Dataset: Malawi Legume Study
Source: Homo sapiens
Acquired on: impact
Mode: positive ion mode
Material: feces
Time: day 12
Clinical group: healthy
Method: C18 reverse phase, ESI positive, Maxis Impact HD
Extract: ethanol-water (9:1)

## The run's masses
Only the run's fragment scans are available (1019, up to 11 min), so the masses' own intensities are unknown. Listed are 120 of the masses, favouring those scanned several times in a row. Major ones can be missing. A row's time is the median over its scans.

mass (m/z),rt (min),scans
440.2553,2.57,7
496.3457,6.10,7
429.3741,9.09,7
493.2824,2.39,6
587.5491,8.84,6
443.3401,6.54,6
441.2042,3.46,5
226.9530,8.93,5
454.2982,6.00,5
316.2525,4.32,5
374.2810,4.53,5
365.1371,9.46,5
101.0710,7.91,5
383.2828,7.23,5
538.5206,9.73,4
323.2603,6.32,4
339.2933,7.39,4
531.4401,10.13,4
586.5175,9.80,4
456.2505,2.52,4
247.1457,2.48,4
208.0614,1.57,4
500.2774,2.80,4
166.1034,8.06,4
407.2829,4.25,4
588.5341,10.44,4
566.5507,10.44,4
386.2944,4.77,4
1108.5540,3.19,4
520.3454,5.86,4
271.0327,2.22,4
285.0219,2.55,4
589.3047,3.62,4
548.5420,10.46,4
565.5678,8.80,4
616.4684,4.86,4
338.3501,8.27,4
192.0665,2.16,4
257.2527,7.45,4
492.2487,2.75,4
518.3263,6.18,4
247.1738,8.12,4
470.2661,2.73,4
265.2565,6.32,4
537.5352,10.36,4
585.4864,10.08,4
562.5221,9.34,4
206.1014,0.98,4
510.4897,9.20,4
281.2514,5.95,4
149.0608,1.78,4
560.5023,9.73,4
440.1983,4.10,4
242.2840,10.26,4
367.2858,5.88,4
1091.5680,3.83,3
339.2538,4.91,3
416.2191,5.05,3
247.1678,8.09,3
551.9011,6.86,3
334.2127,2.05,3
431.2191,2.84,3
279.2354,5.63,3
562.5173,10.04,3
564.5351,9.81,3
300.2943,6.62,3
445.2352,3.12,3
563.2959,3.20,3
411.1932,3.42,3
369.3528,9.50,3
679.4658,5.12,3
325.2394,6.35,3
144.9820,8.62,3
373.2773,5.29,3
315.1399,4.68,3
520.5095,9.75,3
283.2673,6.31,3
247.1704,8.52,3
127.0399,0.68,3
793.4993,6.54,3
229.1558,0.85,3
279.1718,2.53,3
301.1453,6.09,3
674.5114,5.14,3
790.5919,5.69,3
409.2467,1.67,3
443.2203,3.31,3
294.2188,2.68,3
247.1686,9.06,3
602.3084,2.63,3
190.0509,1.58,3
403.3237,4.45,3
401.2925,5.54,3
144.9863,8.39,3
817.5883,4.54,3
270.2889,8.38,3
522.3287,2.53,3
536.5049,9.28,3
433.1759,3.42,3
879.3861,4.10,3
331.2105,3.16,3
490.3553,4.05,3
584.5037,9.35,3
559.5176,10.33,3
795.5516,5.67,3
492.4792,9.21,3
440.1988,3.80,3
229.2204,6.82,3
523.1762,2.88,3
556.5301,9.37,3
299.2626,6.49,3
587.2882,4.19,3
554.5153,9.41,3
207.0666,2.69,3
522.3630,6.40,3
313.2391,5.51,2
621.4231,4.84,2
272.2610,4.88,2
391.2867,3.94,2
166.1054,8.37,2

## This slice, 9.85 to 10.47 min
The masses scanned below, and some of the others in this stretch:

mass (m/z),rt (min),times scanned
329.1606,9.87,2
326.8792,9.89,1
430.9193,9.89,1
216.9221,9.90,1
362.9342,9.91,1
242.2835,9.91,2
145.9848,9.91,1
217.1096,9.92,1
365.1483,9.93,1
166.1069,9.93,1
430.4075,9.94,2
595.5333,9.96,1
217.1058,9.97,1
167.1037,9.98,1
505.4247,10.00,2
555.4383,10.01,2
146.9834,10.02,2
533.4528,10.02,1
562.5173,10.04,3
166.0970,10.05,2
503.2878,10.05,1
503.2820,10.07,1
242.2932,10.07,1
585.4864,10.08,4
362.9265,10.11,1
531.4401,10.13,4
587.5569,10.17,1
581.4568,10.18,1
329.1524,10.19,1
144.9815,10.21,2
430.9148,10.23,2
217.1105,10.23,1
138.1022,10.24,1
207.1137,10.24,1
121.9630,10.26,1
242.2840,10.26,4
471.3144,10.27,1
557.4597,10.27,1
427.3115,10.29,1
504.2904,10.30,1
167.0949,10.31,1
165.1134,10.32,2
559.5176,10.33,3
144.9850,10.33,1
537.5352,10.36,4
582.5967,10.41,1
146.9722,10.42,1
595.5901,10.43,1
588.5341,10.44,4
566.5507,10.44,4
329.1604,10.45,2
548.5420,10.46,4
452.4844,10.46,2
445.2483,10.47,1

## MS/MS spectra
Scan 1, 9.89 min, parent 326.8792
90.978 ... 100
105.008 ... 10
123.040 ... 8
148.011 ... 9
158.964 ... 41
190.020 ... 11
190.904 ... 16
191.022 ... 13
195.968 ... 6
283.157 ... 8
Reads as inorganic or metal-containing ion. This scan alone may not settle the call. Confidence 0.68.

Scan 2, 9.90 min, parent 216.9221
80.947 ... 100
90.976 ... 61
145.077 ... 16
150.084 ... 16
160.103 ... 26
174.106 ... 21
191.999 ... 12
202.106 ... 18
Probably not a sample metabolite as such: salt cluster ion, C2H2O4ClNa4+. This scan alone may not settle the call. Confidence 0.93.

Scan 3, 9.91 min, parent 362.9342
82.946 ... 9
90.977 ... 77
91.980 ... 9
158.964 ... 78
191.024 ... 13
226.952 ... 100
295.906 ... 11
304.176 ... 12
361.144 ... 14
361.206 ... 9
Reads as inorganic or metal-containing ion. Confidence 0.80.

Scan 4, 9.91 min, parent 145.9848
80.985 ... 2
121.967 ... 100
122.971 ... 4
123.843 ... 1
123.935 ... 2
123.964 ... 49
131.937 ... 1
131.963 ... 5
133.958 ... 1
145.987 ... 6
Reads as inorganic or metal-containing ion. Confidence 0.80.

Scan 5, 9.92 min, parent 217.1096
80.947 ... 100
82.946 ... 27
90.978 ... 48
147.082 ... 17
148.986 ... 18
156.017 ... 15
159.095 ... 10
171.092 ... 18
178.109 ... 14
Reads as inorganic or metal-containing ion. Confidence 0.80.

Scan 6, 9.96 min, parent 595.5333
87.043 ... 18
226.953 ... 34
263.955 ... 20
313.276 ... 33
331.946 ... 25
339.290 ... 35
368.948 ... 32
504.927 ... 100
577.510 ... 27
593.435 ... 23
Ion formula C37H71O5+; adduct and structure open. This scan alone may not settle the call. Much of the strong signal is not assigned to this ion.

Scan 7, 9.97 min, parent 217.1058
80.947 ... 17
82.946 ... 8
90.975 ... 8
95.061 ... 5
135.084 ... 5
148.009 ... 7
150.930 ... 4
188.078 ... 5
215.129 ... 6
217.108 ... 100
Reads as inorganic or metal-containing ion. This scan alone may not settle the call. Confidence 0.74.

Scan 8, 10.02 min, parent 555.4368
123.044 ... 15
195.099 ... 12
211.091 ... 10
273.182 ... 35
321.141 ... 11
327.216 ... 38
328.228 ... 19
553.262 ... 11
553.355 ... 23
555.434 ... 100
Not annotated.

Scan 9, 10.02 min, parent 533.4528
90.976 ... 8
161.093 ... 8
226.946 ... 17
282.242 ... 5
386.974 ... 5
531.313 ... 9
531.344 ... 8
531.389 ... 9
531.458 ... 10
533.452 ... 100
Best ion formula, uncertain: C32H62NaO4+. This ion alone may not settle the call.

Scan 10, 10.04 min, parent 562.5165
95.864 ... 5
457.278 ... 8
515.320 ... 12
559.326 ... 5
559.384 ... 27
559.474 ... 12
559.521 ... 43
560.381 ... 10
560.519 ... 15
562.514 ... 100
No annotation.

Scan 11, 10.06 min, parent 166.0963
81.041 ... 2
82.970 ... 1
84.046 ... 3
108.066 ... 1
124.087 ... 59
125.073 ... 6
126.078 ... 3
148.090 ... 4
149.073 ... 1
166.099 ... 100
Ion C8H12N3O+, likely [M+H]+ of C8H11N3O; structure open. This scan alone may not settle the call. Confidence 0.81.
Fragment ions: 124.087 C6H10N3+ (loss of C2H2O); 166.099 C8H12N3O+ precursor

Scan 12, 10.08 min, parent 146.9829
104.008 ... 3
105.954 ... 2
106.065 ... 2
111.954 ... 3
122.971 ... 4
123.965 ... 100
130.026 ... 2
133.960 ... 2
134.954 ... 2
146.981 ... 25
Reads as inorganic or metal-containing ion. Confidence 0.80.

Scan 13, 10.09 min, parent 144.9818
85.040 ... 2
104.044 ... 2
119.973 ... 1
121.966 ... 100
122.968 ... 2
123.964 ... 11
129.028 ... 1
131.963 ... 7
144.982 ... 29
Reads as inorganic or metal-containing ion. Confidence 0.80.

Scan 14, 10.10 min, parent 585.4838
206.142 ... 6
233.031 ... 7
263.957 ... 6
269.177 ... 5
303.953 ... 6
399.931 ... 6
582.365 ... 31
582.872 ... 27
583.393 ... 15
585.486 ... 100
Best ion formula, uncertain: C36H66NaO4+. This scan alone may not settle the call.

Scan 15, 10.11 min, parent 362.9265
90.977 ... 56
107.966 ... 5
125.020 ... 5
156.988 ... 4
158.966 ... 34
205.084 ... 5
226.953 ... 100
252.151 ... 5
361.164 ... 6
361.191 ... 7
Reads as salt cluster ion. Confidence 0.80.

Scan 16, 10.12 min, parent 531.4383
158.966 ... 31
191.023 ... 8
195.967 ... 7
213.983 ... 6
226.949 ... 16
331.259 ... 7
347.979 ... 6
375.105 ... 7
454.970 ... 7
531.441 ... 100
Best ion formula, uncertain: C32H60NaO4+. This ion alone may not settle the call.

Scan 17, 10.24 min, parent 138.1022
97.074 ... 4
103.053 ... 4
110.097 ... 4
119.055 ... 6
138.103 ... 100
Best ion formula, uncertain: C7H12N3+.

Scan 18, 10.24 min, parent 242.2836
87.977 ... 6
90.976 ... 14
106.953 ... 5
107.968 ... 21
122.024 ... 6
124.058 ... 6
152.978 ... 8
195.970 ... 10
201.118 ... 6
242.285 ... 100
Ion formula C16H36N+; adduct and structure open. This scan alone may not settle the call.

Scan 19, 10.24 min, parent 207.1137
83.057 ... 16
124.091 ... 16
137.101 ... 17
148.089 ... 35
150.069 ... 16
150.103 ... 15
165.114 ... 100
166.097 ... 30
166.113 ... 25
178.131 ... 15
Best ion formula, uncertain: C11H15N2O2+. This ion alone may not settle the call.

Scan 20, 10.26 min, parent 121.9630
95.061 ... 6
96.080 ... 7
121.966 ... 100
Reads as inorganic or metal-containing ion. This scan alone may not settle the call. Confidence 0.53.

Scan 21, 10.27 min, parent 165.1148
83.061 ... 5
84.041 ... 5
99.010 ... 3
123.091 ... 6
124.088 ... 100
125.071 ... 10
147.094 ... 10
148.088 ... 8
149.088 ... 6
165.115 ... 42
Best ion formula, uncertain: C8H13N4+. This scan alone may not settle the call. Confidence 0.56.
Fragment ions: 83.061 C4H7N2+ (loss of C4H6N2); 123.091 C7H11N2+ (loss of CH2N2); 124.088 C6H10N3+ (loss of C2H3N); 148.088 C8H10N3+ (loss of NH3); 165.115 C8H13N4+ precursor

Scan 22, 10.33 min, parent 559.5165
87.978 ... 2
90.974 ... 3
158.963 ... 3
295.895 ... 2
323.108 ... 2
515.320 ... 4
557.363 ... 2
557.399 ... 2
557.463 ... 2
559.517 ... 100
Best ion formula, uncertain: C34H68N2NaO2+. This ion alone may not settle the call.

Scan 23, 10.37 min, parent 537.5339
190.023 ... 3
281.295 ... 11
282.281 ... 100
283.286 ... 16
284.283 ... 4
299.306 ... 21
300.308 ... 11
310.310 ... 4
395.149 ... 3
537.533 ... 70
[M+H]+ of C34H68N2O2; a weak lead is N-[2-(hexadecanoylamino)ethyl]hexadecanamide, CCCCCCCCCCCCCCCC(=O)NCCNC(=O)CCCCCCCCCCCCCCC or something close to it. Confidence 0.65. Class: Fatty Acyls.
Fragment ions: 281.295 C18H37N2+; 282.281 C18H36NO+; 299.306 C18H39N2O+; 537.533 C34H69N2O2+ precursor

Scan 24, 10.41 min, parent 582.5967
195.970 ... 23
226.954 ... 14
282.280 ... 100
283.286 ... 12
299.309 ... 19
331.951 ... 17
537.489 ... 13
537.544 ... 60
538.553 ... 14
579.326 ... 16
Best ion formula, uncertain: C36H76N3O2+. This scan alone may not settle the call.

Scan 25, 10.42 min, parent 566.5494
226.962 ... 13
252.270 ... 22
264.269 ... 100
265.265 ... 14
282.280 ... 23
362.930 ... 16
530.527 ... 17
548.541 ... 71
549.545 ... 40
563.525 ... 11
Lipid: Cer 18:1;O2/18:0 (C36H71NO3, [M+H]+).
Fragment ions: 252.270 C17H34N+; 264.269 C18H34N+; 282.280 C18H36NO+; 530.527 C36H68NO+ (loss of 2 H2O); 548.541 C36H70NO2+ (loss of H2O)

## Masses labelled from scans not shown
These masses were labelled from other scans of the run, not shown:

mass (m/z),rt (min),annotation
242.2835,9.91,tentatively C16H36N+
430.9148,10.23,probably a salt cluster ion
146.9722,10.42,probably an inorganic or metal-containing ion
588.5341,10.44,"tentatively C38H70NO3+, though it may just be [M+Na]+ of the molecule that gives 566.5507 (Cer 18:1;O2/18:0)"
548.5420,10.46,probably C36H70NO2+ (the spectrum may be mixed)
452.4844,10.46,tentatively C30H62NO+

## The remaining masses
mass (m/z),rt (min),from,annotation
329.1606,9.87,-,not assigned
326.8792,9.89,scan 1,probably an inorganic or metal-containing ion
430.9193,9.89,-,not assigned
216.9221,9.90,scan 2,probably a salt cluster ion
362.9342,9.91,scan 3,probably an inorganic or metal-containing ion
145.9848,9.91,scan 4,probably an inorganic or metal-containing ion
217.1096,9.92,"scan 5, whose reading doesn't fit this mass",not assigned
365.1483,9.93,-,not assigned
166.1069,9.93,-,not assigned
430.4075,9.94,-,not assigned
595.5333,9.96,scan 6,probably C37H71O5+ (the spectrum may be mixed)
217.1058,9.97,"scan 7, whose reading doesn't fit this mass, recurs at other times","not assigned (perhaps background, or a peak's tail)"
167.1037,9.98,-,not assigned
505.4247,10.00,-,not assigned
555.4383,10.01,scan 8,not assigned
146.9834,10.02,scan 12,probably an inorganic or metal-containing ion
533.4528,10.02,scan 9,tentatively C32H62NaO4+
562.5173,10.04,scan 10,not assigned
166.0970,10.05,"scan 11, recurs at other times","probably C8H11N3O [M+H]+ (perhaps background, or a peak's tail)"
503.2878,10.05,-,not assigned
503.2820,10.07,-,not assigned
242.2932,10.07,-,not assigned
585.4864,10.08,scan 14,tentatively C36H66NaO4+
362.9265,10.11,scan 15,probably a salt cluster ion
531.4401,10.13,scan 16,tentatively C32H60NaO4+
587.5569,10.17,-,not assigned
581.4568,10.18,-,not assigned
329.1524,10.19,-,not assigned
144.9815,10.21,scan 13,probably an inorganic or metal-containing ion
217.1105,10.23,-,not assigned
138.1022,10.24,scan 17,tentatively C7H12N3+
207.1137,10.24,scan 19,tentatively C11H15N2O2+
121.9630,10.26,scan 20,probably an inorganic or metal-containing ion
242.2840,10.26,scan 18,probably C16H36N+
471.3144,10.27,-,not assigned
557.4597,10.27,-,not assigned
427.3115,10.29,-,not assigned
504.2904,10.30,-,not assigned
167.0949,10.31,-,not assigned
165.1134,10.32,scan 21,tentatively C8H13N4+
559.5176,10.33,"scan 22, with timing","probably [M+Na]+ of the molecule that gives 537.5352 (tentatively N-[2-(hexadecanoylamino)ethyl]hexadecanamide or an isomer), usually a lab contaminant"
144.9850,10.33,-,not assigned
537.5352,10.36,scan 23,"tentatively N-[2-(hexadecanoylamino)ethyl]hexadecanamide or an isomer, C34H68N2O2 [M+H]+, usually a lab contaminant"
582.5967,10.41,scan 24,tentatively C36H76N3O2+
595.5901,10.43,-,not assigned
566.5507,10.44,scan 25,"Cer 18:1;O2/18:0, C36H71NO3 [M+H]+"
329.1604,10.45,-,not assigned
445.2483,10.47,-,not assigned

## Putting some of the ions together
- At 10.36 min, 2 masses probably come from one molecule, tentatively N-[2-(hexadecanoylamino)ethyl]hexadecanamide or an isomer (C34H68N2O2), usually a lab contaminant: 537.5352 [M+H]+ and 559.5176 [M+Na]+.